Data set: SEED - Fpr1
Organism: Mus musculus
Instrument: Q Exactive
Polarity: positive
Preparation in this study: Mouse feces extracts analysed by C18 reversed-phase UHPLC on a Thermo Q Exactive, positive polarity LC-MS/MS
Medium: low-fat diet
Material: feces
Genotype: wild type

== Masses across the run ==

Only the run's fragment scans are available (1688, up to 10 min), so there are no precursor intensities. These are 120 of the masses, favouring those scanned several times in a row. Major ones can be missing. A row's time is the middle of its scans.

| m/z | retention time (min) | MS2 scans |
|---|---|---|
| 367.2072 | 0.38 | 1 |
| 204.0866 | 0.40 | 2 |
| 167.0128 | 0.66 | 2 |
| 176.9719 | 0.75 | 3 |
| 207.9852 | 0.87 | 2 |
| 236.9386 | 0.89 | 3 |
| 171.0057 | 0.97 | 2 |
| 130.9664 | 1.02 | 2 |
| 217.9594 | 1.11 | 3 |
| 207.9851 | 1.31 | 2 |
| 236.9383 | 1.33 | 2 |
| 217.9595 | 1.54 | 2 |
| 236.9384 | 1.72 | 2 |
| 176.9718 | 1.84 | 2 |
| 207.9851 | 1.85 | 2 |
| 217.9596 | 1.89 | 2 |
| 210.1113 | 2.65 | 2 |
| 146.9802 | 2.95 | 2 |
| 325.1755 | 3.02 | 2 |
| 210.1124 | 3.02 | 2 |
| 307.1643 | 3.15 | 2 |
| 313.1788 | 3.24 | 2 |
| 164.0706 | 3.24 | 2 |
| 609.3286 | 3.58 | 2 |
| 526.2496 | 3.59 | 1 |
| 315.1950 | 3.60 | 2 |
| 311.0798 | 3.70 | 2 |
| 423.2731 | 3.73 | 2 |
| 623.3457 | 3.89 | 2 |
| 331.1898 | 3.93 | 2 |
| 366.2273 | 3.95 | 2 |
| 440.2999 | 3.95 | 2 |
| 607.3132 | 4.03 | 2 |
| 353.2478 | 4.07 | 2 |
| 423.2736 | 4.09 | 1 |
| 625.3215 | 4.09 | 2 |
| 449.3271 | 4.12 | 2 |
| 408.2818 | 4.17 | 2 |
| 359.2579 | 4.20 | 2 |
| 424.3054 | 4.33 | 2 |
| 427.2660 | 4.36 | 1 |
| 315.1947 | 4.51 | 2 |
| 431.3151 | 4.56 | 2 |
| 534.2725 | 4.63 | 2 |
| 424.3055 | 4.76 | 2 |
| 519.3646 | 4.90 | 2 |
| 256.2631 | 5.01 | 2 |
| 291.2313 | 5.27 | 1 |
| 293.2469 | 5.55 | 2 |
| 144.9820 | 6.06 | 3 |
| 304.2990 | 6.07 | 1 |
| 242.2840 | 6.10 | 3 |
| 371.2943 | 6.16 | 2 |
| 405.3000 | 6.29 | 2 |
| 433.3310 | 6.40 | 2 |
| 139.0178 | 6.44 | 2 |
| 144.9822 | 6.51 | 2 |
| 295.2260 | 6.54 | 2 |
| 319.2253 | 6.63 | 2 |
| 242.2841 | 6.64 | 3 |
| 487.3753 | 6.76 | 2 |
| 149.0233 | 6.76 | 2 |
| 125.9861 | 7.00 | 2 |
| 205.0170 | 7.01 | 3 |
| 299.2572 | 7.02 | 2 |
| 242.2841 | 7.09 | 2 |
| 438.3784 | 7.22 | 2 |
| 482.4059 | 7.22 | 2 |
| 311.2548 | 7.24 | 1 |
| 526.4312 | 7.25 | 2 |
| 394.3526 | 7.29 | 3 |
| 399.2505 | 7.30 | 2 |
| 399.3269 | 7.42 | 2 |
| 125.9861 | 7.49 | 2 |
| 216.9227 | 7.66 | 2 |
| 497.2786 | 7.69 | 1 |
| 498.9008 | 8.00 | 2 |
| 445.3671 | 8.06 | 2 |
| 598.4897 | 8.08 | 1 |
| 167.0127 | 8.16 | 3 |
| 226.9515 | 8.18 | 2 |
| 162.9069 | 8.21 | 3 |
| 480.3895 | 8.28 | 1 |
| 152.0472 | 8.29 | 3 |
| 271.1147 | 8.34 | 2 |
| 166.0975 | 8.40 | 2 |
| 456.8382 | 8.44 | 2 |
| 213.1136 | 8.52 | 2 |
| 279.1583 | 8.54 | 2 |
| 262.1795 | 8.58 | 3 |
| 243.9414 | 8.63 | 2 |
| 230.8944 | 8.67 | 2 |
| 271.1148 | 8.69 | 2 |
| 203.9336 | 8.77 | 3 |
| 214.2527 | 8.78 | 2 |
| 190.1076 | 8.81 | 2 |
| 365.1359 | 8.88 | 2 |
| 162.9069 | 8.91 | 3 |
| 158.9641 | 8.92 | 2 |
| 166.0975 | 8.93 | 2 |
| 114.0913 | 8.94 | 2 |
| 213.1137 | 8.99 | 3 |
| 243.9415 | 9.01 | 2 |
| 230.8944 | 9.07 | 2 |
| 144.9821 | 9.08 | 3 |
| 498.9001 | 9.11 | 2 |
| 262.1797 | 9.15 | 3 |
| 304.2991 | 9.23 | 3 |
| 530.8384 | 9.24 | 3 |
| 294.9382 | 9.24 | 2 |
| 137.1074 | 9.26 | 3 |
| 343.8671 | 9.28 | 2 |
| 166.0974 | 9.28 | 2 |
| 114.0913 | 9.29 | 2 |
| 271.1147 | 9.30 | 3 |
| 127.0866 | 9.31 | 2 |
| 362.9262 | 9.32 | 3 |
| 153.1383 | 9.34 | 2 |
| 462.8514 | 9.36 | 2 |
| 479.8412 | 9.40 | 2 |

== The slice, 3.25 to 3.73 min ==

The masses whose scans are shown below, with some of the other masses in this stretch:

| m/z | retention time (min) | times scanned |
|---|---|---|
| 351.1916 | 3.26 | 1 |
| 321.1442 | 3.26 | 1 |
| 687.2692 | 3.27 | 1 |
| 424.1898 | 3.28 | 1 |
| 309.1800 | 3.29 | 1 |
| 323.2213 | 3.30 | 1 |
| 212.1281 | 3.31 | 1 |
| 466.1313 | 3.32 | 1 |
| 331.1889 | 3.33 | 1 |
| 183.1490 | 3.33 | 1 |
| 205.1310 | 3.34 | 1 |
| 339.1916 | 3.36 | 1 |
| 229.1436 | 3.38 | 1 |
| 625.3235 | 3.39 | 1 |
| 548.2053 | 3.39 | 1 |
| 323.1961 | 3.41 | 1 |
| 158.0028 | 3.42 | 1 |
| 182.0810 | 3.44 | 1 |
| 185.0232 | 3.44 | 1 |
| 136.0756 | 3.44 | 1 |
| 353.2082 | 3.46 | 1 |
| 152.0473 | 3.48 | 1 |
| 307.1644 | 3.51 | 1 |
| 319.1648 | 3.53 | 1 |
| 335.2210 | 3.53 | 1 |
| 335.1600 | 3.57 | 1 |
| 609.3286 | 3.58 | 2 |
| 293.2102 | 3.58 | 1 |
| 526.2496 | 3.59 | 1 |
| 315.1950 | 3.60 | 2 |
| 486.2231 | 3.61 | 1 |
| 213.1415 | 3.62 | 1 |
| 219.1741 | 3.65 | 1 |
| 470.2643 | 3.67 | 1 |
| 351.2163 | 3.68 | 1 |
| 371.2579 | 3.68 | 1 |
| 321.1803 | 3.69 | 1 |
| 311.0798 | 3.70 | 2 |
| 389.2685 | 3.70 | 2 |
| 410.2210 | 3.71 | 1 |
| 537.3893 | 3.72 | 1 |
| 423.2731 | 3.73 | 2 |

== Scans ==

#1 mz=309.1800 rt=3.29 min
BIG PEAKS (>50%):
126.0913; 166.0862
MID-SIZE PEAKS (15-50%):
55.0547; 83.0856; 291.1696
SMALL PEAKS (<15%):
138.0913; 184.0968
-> Formula only (level 4): C16H24N2O4, [M+H]+.
Peak formulas, by exact mass:
55.0547 = C4H7+
83.0856 = C6H11+
126.0913 = C7H12NO+
138.0913 = C8H12NO+
166.0862 = C9H12NO2+
184.0968 = C9H14NO3+
291.1696 = C16H23N2O3+

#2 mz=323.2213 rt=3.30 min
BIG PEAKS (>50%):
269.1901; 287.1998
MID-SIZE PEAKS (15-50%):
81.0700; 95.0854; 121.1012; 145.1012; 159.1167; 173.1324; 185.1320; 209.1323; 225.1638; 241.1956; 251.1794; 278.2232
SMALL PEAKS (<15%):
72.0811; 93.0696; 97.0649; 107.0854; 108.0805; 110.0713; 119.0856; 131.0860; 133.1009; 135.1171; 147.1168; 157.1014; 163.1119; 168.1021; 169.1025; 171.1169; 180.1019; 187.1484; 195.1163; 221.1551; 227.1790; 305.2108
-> C19H31O4+; most likely C19H30O4 as [M+H]+. No structure assigned. (p = 0.76).
Peak formulas, by exact mass:
81.0700 = C6H9+
93.0696 = C7H9+
95.0854 = C7H11+
97.0649 = C6H9O+
107.0854 = C8H11+
119.0856 = C9H11+
121.1012 = C9H13+
131.0860 = C10H11+
133.1009 = C10H13+
135.1171 = C10H15+
145.1012 = C11H13+
147.1168 = C11H15+
157.1014 = C12H13+
159.1167 = C12H15+
163.1119 = C11H15O+
171.1169 = C13H15+
173.1324 = C13H17+
187.1484 = C14H19+
209.1323 = C16H17+
225.1638 = C17H21+
227.1790 = C17H23+
241.1956 = C18H25+
251.1794 = C19H23+
269.1901 = C19H25O+
278.2232 = C18H30O2+•
287.1998 = C19H27O2+
305.2108 = C19H29O3+

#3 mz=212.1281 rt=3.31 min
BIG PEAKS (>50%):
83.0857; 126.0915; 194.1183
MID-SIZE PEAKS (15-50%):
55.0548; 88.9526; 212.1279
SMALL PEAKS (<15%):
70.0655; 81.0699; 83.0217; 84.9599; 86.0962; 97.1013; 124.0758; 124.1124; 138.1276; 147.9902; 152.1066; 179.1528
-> C11H18NO3+; most likely C11H17NO3 as [M+H]+. No structure assigned. (p = 0.82).
Peak formulas, by exact mass:
55.0548 = C4H7+
70.0655 = C4H8N+
81.0699 = C6H9+
83.0857 = C6H11+
86.0962 = C5H12N+
97.1013 = C7H13+
124.0758 = C7H10NO+
124.1124 = C8H14N+
126.0915 = C7H12NO+
138.1276 = C9H16N+
152.1066 = C9H14NO+
194.1183 = C11H16NO2+
212.1279 = C11H18NO3+ (precursor)

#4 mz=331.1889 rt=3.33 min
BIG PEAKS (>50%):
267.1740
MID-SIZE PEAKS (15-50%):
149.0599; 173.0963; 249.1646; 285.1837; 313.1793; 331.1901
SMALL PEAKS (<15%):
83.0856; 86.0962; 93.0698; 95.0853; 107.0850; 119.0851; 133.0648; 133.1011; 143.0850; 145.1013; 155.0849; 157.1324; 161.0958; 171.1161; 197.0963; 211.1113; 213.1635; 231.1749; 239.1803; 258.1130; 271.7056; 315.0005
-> The ion is C20H27O4+. (p = 0.93).
Peak formulas, by exact mass:
83.0856 = C6H11+
93.0698 = C7H9+
95.0853 = C7H11+
107.0850 = C8H11+
119.0851 = C9H11+
133.0648 = C9H9O+
133.1011 = C10H13+
143.0850 = C11H11+
145.1013 = C11H13+
149.0599 = C9H9O2+
155.0849 = C12H11+
161.0958 = C11H13O+
171.1161 = C13H15+
173.0963 = C12H13O+
197.0963 = C14H13O+
211.1113 = C15H15O+
213.1635 = C16H21+
231.1749 = C16H23O+
239.1803 = C18H23+
249.1646 = C19H21+
267.1740 = C19H23O+
285.1837 = C19H25O2+
313.1793 = C20H25O3+
331.1901 = C20H27O4+ (precursor)
Candidates, with the chance of each:
0.06 C=C1C(=O)C23CCC4C5(C)CCCC4(OC5=O)C2(C)CCC1(O)C3 as [M+H]+
0.04 Geopyxin D, C=C1C(=O)C23CC1CC(O)C2C1(C)CCCC(C)(C(=O)O)C1CC3O as [M+H-H2O]+
0.90 not listed

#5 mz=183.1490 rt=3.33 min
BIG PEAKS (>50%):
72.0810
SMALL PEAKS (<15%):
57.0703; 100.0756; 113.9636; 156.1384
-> The ion is C10H19N2O+. (p = 1.00).
Peak formulas, by exact mass:
57.0703 = C4H9+
72.0810 = C4H10N+
100.0756 = C5H10NO+
156.1384 = C9H18NO+

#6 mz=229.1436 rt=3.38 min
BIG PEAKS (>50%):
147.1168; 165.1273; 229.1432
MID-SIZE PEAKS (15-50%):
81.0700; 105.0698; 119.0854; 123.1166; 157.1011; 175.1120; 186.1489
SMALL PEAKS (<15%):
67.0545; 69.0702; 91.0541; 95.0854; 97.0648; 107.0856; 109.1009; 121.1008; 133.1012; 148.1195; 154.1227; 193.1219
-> [M+H]+ of C12H20O4. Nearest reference: FA 12:2;O2; the fit is partial.
Peak formulas, by exact mass:
67.0545 = C5H7+
69.0702 = C5H9+
81.0700 = C6H9+
91.0541 = C7H7+
95.0854 = C7H11+
97.0648 = C6H9O+
105.0698 = C8H9+
107.0856 = C8H11+
109.1009 = C8H13+
119.0854 = C9H11+
121.1008 = C9H13+
123.1166 = C9H15+
133.1012 = C10H13+
147.1168 = C11H15+
157.1011 = C12H13+
165.1273 = C11H17O+
175.1120 = C12H15O+
193.1219 = C12H17O2+
229.1432 = C12H21O4+ (precursor)

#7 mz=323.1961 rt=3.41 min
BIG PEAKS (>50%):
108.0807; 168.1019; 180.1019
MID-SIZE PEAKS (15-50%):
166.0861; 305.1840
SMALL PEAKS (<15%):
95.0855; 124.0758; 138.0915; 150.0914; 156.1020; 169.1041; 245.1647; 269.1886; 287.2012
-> Ion formula probably C17H27N2O4+. (p = 0.64).
Peak formulas, by exact mass:
95.0855 = C7H11+
108.0807 = C7H10N+
124.0758 = C7H10NO+
138.0915 = C8H12NO+
150.0914 = C9H12NO+
156.1020 = C8H14NO2+
166.0861 = C9H12NO2+
168.1019 = C9H14NO2+
180.1019 = C10H14NO2+
245.1647 = C15H21N2O+

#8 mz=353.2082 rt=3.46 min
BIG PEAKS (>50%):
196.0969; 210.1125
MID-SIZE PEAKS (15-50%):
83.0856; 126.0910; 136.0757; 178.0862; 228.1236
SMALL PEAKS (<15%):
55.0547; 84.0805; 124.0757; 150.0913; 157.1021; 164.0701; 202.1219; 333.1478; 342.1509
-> Low-mass fragments fit 150.0913 C9H12NO+, 136.0757 C8H10NO+, 124.0757 C7H10NO+, 83.0856 C6H11+, 55.0547 C4H7+. Often a marker: 136.0757 (tyrosine immonium); isomers are possible.

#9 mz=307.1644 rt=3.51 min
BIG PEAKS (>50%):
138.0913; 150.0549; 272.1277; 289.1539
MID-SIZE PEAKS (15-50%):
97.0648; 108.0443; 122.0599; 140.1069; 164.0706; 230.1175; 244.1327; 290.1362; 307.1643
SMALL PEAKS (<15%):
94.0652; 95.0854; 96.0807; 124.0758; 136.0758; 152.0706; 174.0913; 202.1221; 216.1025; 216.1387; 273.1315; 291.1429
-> The ion is C16H23N2O4+. (p = 0.98).
Peak formulas, by exact mass:
94.0652 = C6H8N+
95.0854 = C7H11+
96.0807 = C6H10N+
97.0648 = C6H9O+
108.0443 = C6H6NO+
122.0599 = C7H8NO+
124.0758 = C7H10NO+
136.0758 = C8H10NO+
138.0913 = C8H12NO+
140.1069 = C8H14NO+
150.0549 = C8H8NO2+
152.0706 = C8H10NO2+
164.0706 = C9H10NO2+
174.0913 = C11H12NO+
202.1221 = C13H16NO+
216.1025 = C13H14NO2+
216.1387 = C14H18NO+
230.1175 = C14H16NO2+
244.1327 = C15H18NO2+
272.1277 = C16H18NO3+
289.1539 = C16H21N2O3+
307.1643 = C16H23N2O4+ (precursor)

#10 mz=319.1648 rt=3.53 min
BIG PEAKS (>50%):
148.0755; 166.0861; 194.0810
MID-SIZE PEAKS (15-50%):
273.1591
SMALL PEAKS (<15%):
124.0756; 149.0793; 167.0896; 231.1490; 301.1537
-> The ion is C17H23N2O4+. (p = 1.00).
Peak formulas, by exact mass:
124.0756 = C7H10NO+
148.0755 = C9H10NO+
166.0861 = C9H12NO2+
194.0810 = C10H12NO3+
231.1490 = C14H19N2O+
273.1591 = C16H21N2O2+
301.1537 = C17H21N2O3+

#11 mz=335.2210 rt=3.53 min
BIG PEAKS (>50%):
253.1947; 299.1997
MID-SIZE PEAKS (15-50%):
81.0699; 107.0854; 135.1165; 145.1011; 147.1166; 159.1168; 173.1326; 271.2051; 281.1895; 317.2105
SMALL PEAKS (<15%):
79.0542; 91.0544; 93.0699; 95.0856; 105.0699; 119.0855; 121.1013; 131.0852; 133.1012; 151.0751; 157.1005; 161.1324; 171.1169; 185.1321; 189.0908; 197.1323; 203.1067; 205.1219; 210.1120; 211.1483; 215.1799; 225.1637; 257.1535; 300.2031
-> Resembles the [M+H]+ spectrum of 12-Ketolithocholic acid (CC(CCC(=O)O)C1CCC2C3CCC4CC(O)CCC4(C)C3CC(=O)C12C, m/z 391.2843); the precursor differs by -C4H8. Likely C20H30O4, observed as [M+H]+. The scaffold is a hypothesis.
Peak formulas, by exact mass:
79.0542 = C6H7+
81.0699 = C6H9+
91.0544 = C7H7+
93.0699 = C7H9+
95.0856 = C7H11+
105.0699 = C8H9+
107.0854 = C8H11+
119.0855 = C9H11+
121.1013 = C9H13+
131.0852 = C10H11+
133.1012 = C10H13+
135.1165 = C10H15+
145.1011 = C11H13+
147.1166 = C11H15+
157.1005 = C12H13+
159.1168 = C12H15+
161.1324 = C12H17+
171.1169 = C13H15+
173.1326 = C13H17+
185.1321 = C14H17+
189.0908 = C12H13O2+
203.1067 = C13H15O2+
205.1219 = C13H17O2+
215.1799 = C16H23+
225.1637 = C17H21+
253.1947 = C19H25+
271.2051 = C19H27O+
281.1895 = C20H25O+
299.1997 = C20H27O2+
317.2105 = C20H29O3+

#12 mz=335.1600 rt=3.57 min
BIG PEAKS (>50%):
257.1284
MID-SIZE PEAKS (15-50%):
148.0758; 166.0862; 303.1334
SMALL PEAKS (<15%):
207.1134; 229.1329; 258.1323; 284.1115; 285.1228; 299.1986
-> C17H23N2O5+; most likely C17H22N2O5 as [M+H]+. No structure assigned. (p = 0.91).
Peak formulas, by exact mass:
148.0758 = C9H10NO+
166.0862 = C9H12NO2+
207.1134 = C11H15N2O2+
229.1329 = C14H17N2O+
257.1284 = C15H17N2O2+
285.1228 = C16H17N2O3+
303.1334 = C16H19N2O4+

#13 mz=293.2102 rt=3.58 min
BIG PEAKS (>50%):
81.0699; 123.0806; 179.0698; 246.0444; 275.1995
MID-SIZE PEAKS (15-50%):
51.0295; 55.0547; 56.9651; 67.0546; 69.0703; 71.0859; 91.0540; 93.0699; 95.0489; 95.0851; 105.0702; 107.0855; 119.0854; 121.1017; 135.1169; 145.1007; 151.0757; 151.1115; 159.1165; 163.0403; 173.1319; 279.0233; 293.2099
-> The ion is C18H29O3+. (p = 1.00).
Peak formulas, by exact mass:
55.0547 = C4H7+
67.0546 = C5H7+
69.0703 = C5H9+
71.0859 = C5H11+
81.0699 = C6H9+
91.0540 = C7H7+
93.0699 = C7H9+
95.0489 = C6H7O+
95.0851 = C7H11+
105.0702 = C8H9+
107.0855 = C8H11+
119.0854 = C9H11+
121.1017 = C9H13+
123.0806 = C8H11O+
135.1169 = C10H15+
145.1007 = C11H13+
151.0757 = C9H11O2+
151.1115 = C10H15O+
159.1165 = C12H15+
173.1319 = C13H17+
179.0698 = C10H11O3+
275.1995 = C18H27O2+
293.2099 = C18H29O3+ (precursor)

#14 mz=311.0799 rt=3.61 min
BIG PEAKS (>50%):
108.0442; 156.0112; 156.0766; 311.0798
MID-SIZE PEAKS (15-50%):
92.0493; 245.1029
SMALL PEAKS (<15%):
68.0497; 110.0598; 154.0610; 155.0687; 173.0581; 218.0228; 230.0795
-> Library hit: Sulfadimethoxine; C12H14N4O4S; [M+H]+; c1cc(N)ccc1S(=O)(=O)Nc1cc(OC)nc(OC)n1. The isomer Sulfadoxine (COc1ncnc(NS(=O)(=O)c2ccc(N)cc2)c1OC) fits about as well.
Peak formulas, by exact mass:
68.0497 = C4H6N+
92.0493 = C6H6N+
108.0442 = C6H6NO+
110.0598 = C6H8NO+
154.0610 = C6H8N3O2+
156.0112 = C6H6NO2S+
156.0766 = C6H10N3O2+
218.0228 = C6H8N3O4S+
245.1029 = C12H13N4O2+
311.0798 = C12H15N4O4S+ (precursor)

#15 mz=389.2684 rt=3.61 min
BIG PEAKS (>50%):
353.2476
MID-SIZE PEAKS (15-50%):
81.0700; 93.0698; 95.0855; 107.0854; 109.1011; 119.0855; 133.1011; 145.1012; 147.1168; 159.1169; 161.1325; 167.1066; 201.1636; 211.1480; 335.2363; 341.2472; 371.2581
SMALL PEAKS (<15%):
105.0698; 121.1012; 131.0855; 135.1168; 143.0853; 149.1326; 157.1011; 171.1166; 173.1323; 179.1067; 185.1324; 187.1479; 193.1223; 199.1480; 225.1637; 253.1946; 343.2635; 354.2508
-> The ion is C24H37O4+. (p = 1.00).
Peak formulas, by exact mass:
81.0700 = C6H9+
93.0698 = C7H9+
95.0855 = C7H11+
105.0698 = C8H9+
107.0854 = C8H11+
109.1011 = C8H13+
119.0855 = C9H11+
121.1012 = C9H13+
131.0855 = C10H11+
133.1011 = C10H13+
135.1168 = C10H15+
143.0853 = C11H11+
145.1012 = C11H13+
147.1168 = C11H15+
149.1326 = C11H17+
157.1011 = C12H13+
159.1169 = C12H15+
161.1325 = C12H17+
167.1066 = C10H15O2+
171.1166 = C13H15+
173.1323 = C13H17+
179.1067 = C11H15O2+
185.1324 = C14H17+
187.1479 = C14H19+
193.1223 = C12H17O2+
199.1480 = C15H19+
201.1636 = C15H21+
211.1480 = C16H19+
225.1637 = C17H21+
253.1946 = C19H25+
335.2363 = C24H31O+
341.2472 = C23H33O2+
343.2635 = C23H35O2+
353.2476 = C24H33O2+
371.2581 = C24H35O3+

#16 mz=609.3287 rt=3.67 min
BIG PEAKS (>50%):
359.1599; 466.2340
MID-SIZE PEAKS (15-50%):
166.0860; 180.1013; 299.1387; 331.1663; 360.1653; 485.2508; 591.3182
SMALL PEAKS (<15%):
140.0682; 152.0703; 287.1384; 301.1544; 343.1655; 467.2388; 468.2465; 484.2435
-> C33H45N4O7+; most likely C33H44N4O7 as [M+H]+. No structure assigned. (p = 0.96).
Peak formulas, by exact mass:
152.0703 = C8H10NO2+
166.0860 = C9H12NO2+
180.1013 = C10H14NO2+
287.1384 = C16H19N2O3+
299.1387 = C17H19N2O3+
301.1544 = C17H21N2O3+
331.1663 = C18H23N2O4+
343.1655 = C19H23N2O4+
359.1599 = C19H23N2O5+
466.2340 = C26H32N3O5+
484.2435 = C26H34N3O6+
485.2508 = C26H35N3O6+•
591.3182 = C33H43N4O6+

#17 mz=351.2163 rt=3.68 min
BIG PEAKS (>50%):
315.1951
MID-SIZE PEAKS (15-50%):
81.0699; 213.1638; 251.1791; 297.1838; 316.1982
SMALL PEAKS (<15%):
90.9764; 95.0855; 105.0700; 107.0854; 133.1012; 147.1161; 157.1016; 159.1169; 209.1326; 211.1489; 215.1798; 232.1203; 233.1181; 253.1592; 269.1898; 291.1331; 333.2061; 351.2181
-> The ion is C20H31O5+. (p = 1.00).
Peak formulas, by exact mass:
81.0699 = C6H9+
95.0855 = C7H11+
105.0700 = C8H9+
107.0854 = C8H11+
133.1012 = C10H13+
147.1161 = C11H15+
157.1016 = C12H13+
159.1169 = C12H15+
213.1638 = C16H21+
215.1798 = C16H23+
233.1181 = C14H17O3+
251.1791 = C19H23+
253.1592 = C18H21O+
269.1898 = C19H25O+
297.1838 = C20H25O2+
315.1951 = C20H27O3+
333.2061 = C20H29O4+
351.2181 = C20H31O5+ (precursor)

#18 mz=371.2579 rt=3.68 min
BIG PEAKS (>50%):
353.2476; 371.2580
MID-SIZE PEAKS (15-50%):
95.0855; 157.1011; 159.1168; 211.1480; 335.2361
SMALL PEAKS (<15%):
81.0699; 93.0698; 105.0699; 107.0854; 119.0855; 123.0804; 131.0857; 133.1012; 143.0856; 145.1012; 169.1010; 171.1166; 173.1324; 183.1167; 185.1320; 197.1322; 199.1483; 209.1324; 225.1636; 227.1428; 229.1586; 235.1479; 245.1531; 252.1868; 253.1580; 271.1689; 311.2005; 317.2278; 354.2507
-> The ion is C24H35O3+. (p = 1.00).
Peak formulas, by exact mass:
81.0699 = C6H9+
93.0698 = C7H9+
95.0855 = C7H11+
105.0699 = C8H9+
107.0854 = C8H11+
119.0855 = C9H11+
123.0804 = C8H11O+
131.0857 = C10H11+
133.1012 = C10H13+
143.0856 = C11H11+
145.1012 = C11H13+
157.1011 = C12H13+
159.1168 = C12H15+
169.1010 = C13H13+
171.1166 = C13H15+
173.1324 = C13H17+
183.1167 = C14H15+
185.1320 = C14H17+
197.1322 = C15H17+
199.1483 = C15H19+
209.1324 = C16H17+
211.1480 = C16H19+
225.1636 = C17H21+
227.1428 = C16H19O+
229.1586 = C16H21O+
245.1531 = C16H21O2+
252.1868 = C19H24+•
253.1580 = C18H21O+
271.1689 = C18H23O2+
311.2005 = C21H27O2+
317.2278 = C24H29+
335.2361 = C24H31O+
353.2476 = C24H33O2+
371.2580 = C24H35O3+ (precursor)

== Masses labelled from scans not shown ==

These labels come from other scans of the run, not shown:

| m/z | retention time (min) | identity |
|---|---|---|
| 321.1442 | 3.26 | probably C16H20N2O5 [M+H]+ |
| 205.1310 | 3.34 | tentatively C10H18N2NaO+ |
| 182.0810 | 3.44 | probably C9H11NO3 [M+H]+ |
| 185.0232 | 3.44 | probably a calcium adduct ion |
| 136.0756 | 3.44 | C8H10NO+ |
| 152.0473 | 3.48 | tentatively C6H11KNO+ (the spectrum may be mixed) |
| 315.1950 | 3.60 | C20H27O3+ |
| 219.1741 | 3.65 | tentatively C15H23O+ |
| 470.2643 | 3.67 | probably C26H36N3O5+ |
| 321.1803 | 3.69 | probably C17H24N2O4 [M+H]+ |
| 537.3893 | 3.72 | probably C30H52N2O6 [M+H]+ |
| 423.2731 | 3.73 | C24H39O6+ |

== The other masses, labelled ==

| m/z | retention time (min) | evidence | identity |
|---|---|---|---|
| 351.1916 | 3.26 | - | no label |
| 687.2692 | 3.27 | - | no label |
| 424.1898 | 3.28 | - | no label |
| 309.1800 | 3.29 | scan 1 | probably C16H24N2O4 [M+H]+ |
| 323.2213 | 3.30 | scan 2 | probably C19H30O4 [M+H]+ |
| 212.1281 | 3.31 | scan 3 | probably C11H17NO3 [M+H]+ |
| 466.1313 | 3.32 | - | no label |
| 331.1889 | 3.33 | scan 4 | C20H27O4+ |
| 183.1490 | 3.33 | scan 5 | C10H19N2O+ |
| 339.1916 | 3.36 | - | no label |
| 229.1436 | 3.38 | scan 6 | tentatively FA 12:2;O2 or an isomer, C12H20O4 [M+H]+ |
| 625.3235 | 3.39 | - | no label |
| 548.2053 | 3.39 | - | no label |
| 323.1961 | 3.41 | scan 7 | tentatively C17H27N2O4+ |
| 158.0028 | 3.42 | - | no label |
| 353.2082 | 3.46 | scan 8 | no label |
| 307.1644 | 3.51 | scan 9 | C16H23N2O4+ |
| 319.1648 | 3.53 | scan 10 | C17H23N2O4+ |
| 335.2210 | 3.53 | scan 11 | probably C20H30O4 [M+H]+ |
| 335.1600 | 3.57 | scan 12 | probably C17H22N2O5 [M+H]+ |
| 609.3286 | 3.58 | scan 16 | probably C33H44N4O7 [M+H]+ |
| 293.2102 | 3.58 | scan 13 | C18H29O3+ |
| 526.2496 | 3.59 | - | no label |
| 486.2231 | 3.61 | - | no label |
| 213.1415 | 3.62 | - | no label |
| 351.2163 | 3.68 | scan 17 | C20H31O5+ |
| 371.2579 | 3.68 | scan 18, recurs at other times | C24H35O3+ (perhaps background, or a peak's tail) |
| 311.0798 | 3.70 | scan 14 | putatively Sulfadimethoxine or an isomer, C12H14N4O4S [M+H]+, often an added standard |
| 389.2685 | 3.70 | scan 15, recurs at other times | C24H37O4+ (perhaps background, or a peak's tail) |
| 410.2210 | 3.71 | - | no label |